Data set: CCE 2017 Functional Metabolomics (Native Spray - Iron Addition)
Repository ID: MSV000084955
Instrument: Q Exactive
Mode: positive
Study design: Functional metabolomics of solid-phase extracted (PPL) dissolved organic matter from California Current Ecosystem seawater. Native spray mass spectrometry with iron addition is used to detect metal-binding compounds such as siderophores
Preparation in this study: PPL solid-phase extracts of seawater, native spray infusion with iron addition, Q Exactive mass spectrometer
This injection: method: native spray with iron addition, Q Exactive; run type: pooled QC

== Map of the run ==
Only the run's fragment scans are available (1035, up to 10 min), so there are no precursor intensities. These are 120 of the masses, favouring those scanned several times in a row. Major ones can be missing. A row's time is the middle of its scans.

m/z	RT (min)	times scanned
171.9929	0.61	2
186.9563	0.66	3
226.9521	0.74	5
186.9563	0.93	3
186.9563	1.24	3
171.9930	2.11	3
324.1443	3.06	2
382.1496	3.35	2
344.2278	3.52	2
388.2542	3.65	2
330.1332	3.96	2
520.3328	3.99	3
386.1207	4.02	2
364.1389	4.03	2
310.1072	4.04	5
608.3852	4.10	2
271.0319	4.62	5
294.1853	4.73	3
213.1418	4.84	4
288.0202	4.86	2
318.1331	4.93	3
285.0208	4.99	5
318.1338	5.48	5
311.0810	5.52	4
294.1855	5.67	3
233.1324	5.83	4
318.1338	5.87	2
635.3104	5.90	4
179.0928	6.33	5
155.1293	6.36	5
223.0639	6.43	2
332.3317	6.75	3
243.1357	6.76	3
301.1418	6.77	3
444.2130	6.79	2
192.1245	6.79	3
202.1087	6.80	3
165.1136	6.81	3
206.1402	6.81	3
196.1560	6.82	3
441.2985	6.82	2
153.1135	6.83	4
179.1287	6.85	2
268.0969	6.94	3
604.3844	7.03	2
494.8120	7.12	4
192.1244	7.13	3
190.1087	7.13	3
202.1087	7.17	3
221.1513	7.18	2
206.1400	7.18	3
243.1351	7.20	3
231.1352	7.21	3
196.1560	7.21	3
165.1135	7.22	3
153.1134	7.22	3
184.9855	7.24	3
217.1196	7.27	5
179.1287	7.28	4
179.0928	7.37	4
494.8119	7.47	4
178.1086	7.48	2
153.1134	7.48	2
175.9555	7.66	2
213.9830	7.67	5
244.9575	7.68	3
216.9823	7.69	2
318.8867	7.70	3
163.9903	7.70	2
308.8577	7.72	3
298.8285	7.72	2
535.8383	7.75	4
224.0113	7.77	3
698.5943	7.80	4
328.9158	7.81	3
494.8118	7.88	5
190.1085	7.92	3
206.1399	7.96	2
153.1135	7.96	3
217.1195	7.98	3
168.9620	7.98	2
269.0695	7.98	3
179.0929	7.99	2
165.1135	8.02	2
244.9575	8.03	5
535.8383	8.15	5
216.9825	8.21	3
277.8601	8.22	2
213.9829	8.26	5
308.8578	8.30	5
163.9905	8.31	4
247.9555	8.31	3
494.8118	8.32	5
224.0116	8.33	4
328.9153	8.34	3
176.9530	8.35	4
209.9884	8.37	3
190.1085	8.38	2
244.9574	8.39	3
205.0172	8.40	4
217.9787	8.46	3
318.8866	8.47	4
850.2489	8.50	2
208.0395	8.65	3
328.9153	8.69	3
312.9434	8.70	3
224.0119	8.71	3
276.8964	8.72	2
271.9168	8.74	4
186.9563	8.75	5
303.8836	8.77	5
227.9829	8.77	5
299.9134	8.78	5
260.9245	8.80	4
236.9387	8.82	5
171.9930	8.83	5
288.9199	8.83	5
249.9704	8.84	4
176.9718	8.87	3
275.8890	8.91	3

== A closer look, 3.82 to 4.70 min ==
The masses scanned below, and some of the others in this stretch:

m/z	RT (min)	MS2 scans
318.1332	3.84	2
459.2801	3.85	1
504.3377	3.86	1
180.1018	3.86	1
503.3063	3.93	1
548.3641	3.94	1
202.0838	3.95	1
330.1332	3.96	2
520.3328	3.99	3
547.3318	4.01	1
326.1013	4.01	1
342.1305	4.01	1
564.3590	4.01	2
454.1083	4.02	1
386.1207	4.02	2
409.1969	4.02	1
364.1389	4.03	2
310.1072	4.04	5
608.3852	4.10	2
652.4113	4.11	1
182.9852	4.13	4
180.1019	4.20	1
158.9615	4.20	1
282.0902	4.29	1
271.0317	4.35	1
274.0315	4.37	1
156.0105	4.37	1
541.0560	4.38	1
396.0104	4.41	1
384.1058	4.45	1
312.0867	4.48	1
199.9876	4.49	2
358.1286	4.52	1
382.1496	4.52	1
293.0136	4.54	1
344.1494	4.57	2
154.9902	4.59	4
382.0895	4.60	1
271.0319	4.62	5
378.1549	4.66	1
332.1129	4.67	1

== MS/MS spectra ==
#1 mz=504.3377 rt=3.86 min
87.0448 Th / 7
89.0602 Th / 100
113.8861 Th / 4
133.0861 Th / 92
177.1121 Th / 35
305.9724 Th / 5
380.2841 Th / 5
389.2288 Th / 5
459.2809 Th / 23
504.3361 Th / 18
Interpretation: [M+NH4]+ of C22H46O11; best candidate, uncertain: CCOCCOCCOCCOCCOCCOCCOCCOCCOCCOCCO. Class: Organooxygen compounds.
Peaks: 87.0448: C4H7O2+; 89.0602: C4H9O2+; 133.0861: C6H13O3+; 177.1121: C8H17O4+; 459.2809: C20H43O11+; 504.3361: precursor
Structure candidates for C22H46O11 [M+NH4]+, most likely first: CCOCCOCCOCCOCCOCCOCCOCCOCCOCCOCCO 63%; OCCOCCOCCOCCOCCCCOCCOCCOCCOCCOCCO 3%; other 34%

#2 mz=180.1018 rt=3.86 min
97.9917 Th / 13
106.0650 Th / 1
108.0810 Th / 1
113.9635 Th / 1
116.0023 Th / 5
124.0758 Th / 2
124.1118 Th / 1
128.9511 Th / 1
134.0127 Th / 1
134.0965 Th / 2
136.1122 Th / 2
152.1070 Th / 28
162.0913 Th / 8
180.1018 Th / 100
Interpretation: Ion C10H14NO2+, likely [M+H]+ of C10H13NO2; structure open.
Peaks: 124.0758: C7H10NO+; 124.1118: C8H14N+; 134.0965: C9H12N+; 136.1122: C9H14N+; 152.1070: C9H14NO+; 162.0913: C10H12NO+; 180.1018: precursor

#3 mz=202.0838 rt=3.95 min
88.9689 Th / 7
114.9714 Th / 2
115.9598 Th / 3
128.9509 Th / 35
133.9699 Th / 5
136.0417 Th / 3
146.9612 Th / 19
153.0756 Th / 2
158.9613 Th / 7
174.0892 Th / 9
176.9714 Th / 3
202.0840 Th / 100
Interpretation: Likely inorganic or metal-containing ion.

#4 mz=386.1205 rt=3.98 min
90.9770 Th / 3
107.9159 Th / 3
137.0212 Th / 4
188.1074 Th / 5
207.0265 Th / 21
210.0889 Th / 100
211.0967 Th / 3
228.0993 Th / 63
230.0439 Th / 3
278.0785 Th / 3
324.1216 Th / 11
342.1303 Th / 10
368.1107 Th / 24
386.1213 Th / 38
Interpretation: Ion C18H21NNaO7+, likely [M+Na]+ of C18H21NO7; structure open.
Peaks: 137.0212: C5H6NaO3+; 188.1074: C12H14NO+; 207.0265: C8H8NaO5+; 210.0889: C12H13NNaO+; 228.0993: C12H15NNaO2+; 324.1216: C17H19NNaO4+; 368.1107: C18H19NNaO6+; 386.1213: precursor

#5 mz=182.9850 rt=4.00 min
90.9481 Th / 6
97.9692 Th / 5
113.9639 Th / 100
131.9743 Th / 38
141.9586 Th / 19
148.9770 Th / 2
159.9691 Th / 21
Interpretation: Likely inorganic or metal-containing ion.

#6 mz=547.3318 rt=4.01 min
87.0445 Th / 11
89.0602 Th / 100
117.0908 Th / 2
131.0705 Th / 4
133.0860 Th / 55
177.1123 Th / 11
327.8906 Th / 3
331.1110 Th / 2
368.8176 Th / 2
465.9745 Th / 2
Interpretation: Likely dodecaethylene glycol, OCCOCCOCCOCCOCCOCCOCCOCCOCCOCCOCCOCCO (C24H50O13, [M+H]+). Class: Organooxygen compounds.
Peaks: 87.0445: C4H7O2+; 89.0602: C4H9O2+ (*CCOCCO); 133.0860: C6H13O3+ (*CCOCCOCCO); 177.1123: C8H17O4+ (*CCOCCOCCOCCO)
Structure candidates for C24H50O13 [M+H]+, most likely first: dodecaethylene glycol, OCCOCCOCCOCCOCCOCCOCCOCCOCCOCCOCCOCCO 84%; other 16%

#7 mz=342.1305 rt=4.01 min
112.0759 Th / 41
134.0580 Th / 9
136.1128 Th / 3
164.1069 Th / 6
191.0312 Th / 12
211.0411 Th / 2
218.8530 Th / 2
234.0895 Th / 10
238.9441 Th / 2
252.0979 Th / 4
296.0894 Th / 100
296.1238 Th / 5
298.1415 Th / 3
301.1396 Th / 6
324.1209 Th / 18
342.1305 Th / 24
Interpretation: Tentative formulas, best first: C12H25NO8P+ 0.55; C14H20N3O7+ 0.09. The first would be C12H24NO8P as [M+H]+. If C12H25NO8P+: fragments: 324.1209 C12H23NO7P+, 296.0894 C10H19NO7P+, 234.0895 C9H17NO4P+, 191.0312 C3H12O7P+, 164.1069 C10H14NO+, 112.0759 C6H10NO+. Mass differences fit H2O to 324.1209, C2H6O to 296.0894.

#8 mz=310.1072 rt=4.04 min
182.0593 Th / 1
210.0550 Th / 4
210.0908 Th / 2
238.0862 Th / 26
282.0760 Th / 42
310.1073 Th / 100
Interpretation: Ion formula probably C18H16NO4+.
Peaks: 210.0550: C13H8NO2+; 210.0908: C14H12NO+; 238.0862: C15H12NO2+; 282.0760: C16H12NO4+; 310.1073: precursor

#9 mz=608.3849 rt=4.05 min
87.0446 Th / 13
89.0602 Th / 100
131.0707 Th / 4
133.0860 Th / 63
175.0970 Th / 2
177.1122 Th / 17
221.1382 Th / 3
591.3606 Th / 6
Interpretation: Level 3: C26H54O14 | [M+NH4]+ | HO-PEG13-OH or isomer | OCCOCCOCCOCCOCCOCCOCCOCCOCCOCCOCCOCCOCCO.
Peaks: 87.0446: C4H7O2+; 89.0602: C4H9O2+; 133.0860: C6H13O3+; 177.1122: C8H17O4+; 221.1382: C10H21O5+

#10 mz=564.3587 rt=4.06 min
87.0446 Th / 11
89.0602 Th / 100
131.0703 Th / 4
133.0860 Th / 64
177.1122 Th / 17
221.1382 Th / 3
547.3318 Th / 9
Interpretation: Elutes with scan 6, and the two masses fit one molecule, C24H50O13, as [M+H]+ there and [M+NH4]+ here. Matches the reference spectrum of dodecaethylene glycol. Formula C24H50O13, ion [M+NH4]+, structure OCCOCCOCCOCCOCCOCCOCCOCCOCCOCCOCCOCCO.
Peaks: 87.0446: C4H7O2+; 89.0602: C4H9O2+ (*CCOCCO); 131.0703: C6H11O3+; 133.0860: C6H13O3+ (*CCOCCOCCO); 177.1122: C8H17O4+ (*CCOCCOCCOCCO); 221.1382: C10H21O5+ (*CCOCCOCCOCCOCCO); 547.3318: C24H51O13+

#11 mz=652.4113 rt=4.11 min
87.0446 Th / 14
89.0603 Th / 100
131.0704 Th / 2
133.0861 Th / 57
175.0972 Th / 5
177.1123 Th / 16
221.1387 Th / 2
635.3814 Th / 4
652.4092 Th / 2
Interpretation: Tentative: HO-PEG14-OH (C28H58O15, [M+NH4]+), OCCOCCOCCOCCOCCOCCOCCOCCOCCOCCOCCOCCOCCOCCO, or a close isomer.
Peaks: 87.0446: C4H7O2+; 89.0603: C4H9O2+; 131.0704: C6H11O3+; 133.0861: C6H13O3+; 175.0972: C8H15O4+; 177.1123: C8H17O4+; 221.1387: C10H21O5+; 652.4092: precursor

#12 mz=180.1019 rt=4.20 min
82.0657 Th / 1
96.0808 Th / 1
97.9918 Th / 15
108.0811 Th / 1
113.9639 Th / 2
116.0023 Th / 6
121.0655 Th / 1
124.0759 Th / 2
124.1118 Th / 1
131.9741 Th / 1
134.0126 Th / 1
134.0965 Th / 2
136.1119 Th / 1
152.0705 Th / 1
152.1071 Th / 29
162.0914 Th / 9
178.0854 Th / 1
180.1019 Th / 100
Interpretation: Composition C10H14NO2+; not identified further. May be an in-source fragment.
Peaks: 124.0759: C7H10NO+; 134.0965: C9H12N+; 152.1071: C9H14NO+; 162.0914: C10H12NO+; 180.1019: precursor

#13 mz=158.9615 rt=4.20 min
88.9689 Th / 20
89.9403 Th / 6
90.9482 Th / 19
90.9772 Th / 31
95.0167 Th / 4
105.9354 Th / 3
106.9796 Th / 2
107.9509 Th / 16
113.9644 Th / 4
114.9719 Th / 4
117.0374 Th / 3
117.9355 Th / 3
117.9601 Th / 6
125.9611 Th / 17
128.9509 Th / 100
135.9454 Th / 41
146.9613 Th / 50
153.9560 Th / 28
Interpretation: Likely salt cluster ion.

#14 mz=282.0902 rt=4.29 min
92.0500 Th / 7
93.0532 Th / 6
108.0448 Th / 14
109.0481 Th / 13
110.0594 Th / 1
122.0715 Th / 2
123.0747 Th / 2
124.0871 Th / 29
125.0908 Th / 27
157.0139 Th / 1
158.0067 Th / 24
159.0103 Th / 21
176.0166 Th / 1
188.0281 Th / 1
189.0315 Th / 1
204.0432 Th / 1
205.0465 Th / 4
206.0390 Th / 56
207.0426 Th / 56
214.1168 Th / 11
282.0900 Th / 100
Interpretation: Small ions: 124.0871 C6H10N3+, 108.0448 C6H6NO+, 92.0500 C6H6N+.

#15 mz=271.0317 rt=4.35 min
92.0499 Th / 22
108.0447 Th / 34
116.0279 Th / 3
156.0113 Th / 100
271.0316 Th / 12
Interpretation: Putatively sulfamethizole (C9H10N4O2S2, [M+H]+): Cc1nnc(NS(=O)(=O)c2ccc(N)cc2)s1.
Peaks: 92.0499: C6H6N+ (*c1ccc(N)cc1); 108.0447: C6H6NO+; 116.0279: C3H6N3S+; 156.0113: C6H6NO2S+ (*S(=O)(=O)c1ccc(N)cc1); 271.0316: precursor

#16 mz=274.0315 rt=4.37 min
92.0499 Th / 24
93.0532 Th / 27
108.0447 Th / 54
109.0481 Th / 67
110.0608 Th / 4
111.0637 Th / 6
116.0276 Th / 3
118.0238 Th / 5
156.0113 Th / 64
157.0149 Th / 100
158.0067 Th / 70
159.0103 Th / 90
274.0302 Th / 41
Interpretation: Small ions: 108.0447 C6H6NO+, 92.0499 C6H6N+.

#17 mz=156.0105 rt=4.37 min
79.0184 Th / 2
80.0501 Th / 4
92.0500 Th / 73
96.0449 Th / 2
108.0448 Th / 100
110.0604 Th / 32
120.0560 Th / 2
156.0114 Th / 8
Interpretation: Small ions: 108.0448 C6H6NO+, 92.0500 C6H6N+.

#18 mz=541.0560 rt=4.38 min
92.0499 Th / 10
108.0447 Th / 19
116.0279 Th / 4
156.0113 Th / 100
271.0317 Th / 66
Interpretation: Elutes with scan 15, and the two masses fit one molecule, C9H10N4O2S2, as [M+H]+ there and [2M+H]+ here. Without that clue: Possibly a dimer of the ion at 271.0317. Small ions: 108.0447 C6H6NO+, 92.0499 C6H6N+.

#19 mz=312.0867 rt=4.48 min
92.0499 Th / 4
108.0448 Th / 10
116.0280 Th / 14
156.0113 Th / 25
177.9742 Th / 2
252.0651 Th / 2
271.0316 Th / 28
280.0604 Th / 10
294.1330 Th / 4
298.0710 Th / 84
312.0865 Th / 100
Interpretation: Mass differences fit CH4O to 280.0604. Small ions: 108.0448 C6H6NO+.

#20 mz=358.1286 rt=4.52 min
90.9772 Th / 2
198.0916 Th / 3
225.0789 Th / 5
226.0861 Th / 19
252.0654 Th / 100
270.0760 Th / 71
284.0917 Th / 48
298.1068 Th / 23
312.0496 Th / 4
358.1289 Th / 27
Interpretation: Ion C19H20NO6+, likely [M+H]+ of C19H19NO6; structure open.
Peaks: 226.0861: C14H12NO2+; 252.0654: C15H10NO3+; 270.0760: C15H12NO4+; 284.0917: C16H14NO4+; 358.1289: precursor

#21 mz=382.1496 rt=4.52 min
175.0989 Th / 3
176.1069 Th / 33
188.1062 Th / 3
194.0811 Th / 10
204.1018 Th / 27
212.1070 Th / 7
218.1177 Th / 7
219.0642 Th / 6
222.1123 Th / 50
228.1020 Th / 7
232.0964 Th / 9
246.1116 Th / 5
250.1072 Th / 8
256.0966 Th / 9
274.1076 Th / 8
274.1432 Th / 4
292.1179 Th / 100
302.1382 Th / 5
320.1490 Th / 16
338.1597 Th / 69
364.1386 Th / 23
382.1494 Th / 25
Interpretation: Ion C18H24NO8+, likely [M+H]+ of C18H23NO8; structure open.
Peaks: 176.1069: C11H14NO+; 194.0811: C10H12NO3+; 204.1018: C12H14NO2+; 212.1070: C14H14NO+; 218.1177: C13H16NO2+; 222.1123: C12H16NO3+; 228.1020: C14H14NO2+; 232.0964: C13H14NO3+; 250.1072: C13H16NO4+; 256.0966: C15H14NO3+; 274.1076: C15H16NO4+; 292.1179: C15H18NO5+; 302.1382: C17H20NO4+; 320.1490: C17H22NO5+; 338.1597: C17H24NO6+; 364.1386: C18H22NO7+; 382.1494: precursor

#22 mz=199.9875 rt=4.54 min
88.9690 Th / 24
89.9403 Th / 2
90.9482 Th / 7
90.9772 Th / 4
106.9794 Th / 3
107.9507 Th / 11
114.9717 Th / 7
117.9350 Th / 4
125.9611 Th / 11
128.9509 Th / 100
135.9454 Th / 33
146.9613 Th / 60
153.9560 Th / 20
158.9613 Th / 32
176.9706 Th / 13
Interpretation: Likely inorganic or metal-containing ion.

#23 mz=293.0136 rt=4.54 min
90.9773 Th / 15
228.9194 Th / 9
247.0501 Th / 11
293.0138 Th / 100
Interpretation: Composition C9H10N4NaO2S2+; not identified further. This ion alone may not settle the call.

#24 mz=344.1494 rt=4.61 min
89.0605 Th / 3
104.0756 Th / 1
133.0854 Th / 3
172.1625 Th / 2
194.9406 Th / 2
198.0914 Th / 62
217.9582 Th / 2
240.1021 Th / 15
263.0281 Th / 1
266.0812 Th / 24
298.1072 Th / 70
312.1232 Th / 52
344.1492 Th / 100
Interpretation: Ion C19H22NO5+, likely [M+H]+ of C19H21NO5; structure open.
Peaks: 198.0914: C13H12NO+; 240.1021: C15H14NO2+; 266.0812: C16H12NO3+; 298.1072: C17H16NO4+; 312.1232: C18H18NO4+; 344.1492: precursor

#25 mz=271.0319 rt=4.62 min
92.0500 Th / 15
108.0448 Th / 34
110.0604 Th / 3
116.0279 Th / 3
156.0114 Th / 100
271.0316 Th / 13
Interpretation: C9H10N4O2S2, seen as [M+H]+. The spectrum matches sulfamethizole, Cc1nnc(NS(=O)(=O)c2ccc(N)cc2)s1 (MSI level 2).
Peaks: 92.0500: C6H6N+ (*c1ccc(N)cc1); 108.0448: C6H6NO+; 110.0604: C6H8NO+; 116.0279: C3H6N3S+; 156.0114: C6H6NO2S+ (*S(=O)(=O)c1ccc(N)cc1); 271.0316: precursor

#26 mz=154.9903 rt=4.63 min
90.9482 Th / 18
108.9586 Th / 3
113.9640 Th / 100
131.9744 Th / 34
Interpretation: Likely inorganic or metal-containing ion.

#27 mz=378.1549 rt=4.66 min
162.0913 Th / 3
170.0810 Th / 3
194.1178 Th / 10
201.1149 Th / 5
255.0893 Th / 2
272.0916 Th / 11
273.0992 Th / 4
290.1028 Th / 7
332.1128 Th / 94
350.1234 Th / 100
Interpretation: Ion formula probably C19H24NO7+.
Peaks: 194.1178: C11H16NO2+; 272.0916: C15H14NO4+; 290.1028: C15H16NO5+; 332.1128: C17H18NO6+; 350.1234: C17H20NO7+

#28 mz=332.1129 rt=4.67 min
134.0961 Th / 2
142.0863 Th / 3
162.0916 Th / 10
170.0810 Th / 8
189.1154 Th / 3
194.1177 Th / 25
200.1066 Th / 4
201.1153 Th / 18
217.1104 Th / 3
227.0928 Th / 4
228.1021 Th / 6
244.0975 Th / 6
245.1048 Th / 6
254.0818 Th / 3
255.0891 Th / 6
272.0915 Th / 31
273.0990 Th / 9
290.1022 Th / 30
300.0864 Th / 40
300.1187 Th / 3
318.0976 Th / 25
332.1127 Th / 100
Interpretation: Ion formula probably C17H18NO6+.
Peaks: 134.0961: C9H12N+; 142.0863: C7H12NO2+; 162.0916: C10H12NO+; 170.0810: C8H12NO3+; 200.1066: C13H14NO+; 201.1153: C13H15NO+•; 228.1021: C14H14NO2+; 244.0975: C14H14NO3+; 245.1048: C14H15NO3+•; 254.0818: C15H12NO3+; 255.0891: C15H13NO3+•; 272.0915: C15H14NO4+; 290.1022: C15H16NO5+; 300.0864: C16H14NO5+; 318.0976: C16H16NO6+; 332.1127: precursor

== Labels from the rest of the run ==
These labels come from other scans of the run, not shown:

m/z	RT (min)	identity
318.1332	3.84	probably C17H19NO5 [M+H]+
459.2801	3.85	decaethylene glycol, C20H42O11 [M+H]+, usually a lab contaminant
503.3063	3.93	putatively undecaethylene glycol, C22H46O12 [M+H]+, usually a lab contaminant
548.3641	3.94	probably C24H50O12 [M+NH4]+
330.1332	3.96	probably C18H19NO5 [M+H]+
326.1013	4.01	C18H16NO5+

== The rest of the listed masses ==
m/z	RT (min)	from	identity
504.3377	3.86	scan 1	tentatively CCOCCOCCOCCOCCOCCOCCOCCOCCOCCOCCO, C22H46O11 [M+NH4]+, usually a lab contaminant
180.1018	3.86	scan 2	probably C10H13NO2 [M+H]+
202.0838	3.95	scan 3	probably an inorganic or metal-containing ion
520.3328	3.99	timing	probably [M+NH4]+ of the molecule that gives 503.3063 (putatively undecaethylene glycol), usually a lab contaminant
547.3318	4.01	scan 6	likely dodecaethylene glycol, C24H50O13 [M+H]+, usually a lab contaminant
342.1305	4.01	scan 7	unlabelled
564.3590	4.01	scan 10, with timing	probably [M+NH4]+ of the molecule that gives 547.3318 (likely dodecaethylene glycol), usually a lab contaminant
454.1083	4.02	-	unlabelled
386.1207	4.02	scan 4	probably C18H21NO7 [M+Na]+
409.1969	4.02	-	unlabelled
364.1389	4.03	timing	probably [M+H]+ of the molecule that gives 386.1207 (C18H21NO7)
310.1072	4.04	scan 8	tentatively C18H16NO4+
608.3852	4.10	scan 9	tentatively HO-PEG13-OH or an isomer, C26H54O14 [M+NH4]+, usually a lab contaminant
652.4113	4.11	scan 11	tentatively HO-PEG14-OH or an isomer, C28H58O15 [M+NH4]+, usually a lab contaminant
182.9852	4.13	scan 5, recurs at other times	probably an inorganic or metal-containing ion (perhaps background, or a peak's tail)
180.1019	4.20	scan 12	C10H14NO2+
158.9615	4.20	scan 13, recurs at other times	probably a salt cluster ion (perhaps background, or a peak's tail)
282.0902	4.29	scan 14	unlabelled
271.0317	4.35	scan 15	putatively sulfamethizole, C9H10N4O2S2 [M+H]+, often an added standard
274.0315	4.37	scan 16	unlabelled
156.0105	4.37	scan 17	unlabelled
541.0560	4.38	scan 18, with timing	probably [2M+H]+ of the molecule that gives 271.0317 (putatively sulfamethizole), often an added standard
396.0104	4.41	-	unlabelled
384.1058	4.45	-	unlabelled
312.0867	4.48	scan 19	unlabelled
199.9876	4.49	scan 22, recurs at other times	probably an inorganic or metal-containing ion (perhaps background, or a peak's tail)
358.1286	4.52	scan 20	probably C19H19NO6 [M+H]+
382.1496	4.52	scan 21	probably C18H23NO8 [M+H]+
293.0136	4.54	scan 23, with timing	probably [M+Na]+ of the molecule that gives 271.0319 (putatively sulfamethizole), often an added standard
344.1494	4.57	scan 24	probably C19H21NO5 [M+H]+
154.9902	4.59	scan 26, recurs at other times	probably an inorganic or metal-containing ion (perhaps background, or a peak's tail)
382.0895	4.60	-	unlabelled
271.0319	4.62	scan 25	putatively sulfamethizole, C9H10N4O2S2 [M+H]+, often an added standard
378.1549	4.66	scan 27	tentatively C19H24NO7+
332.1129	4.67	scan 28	tentatively C17H18NO6+

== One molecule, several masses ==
- At 3.93 min, 2 masses probably come from one molecule, putatively undecaethylene glycol (C22H46O12), usually a lab contaminant: 503.3063 [M+H]+ and 520.3328 [M+NH4]+.
- At 4.01 min, 2 masses probably come from one molecule, likely dodecaethylene glycol (C24H50O13), usually a lab contaminant: 547.3318 [M+H]+ and 564.3590 [M+NH4]+.
- At 4.02 min, 2 masses probably come from one molecule, C18H21NO7: 386.1207 [M+Na]+ and 364.1389 [M+H]+.
- At 4.35 min, 2 masses probably come from one molecule, putatively sulfamethizole (C9H10N4O2S2), often an added standard: 271.0317 [M+H]+ and 541.0560 [2M+H]+.
- At 4.62 min, 2 masses probably come from one molecule, putatively sulfamethizole (C9H10N4O2S2), often an added standard: 271.0319 [M+H]+ and 293.0136 [M+Na]+.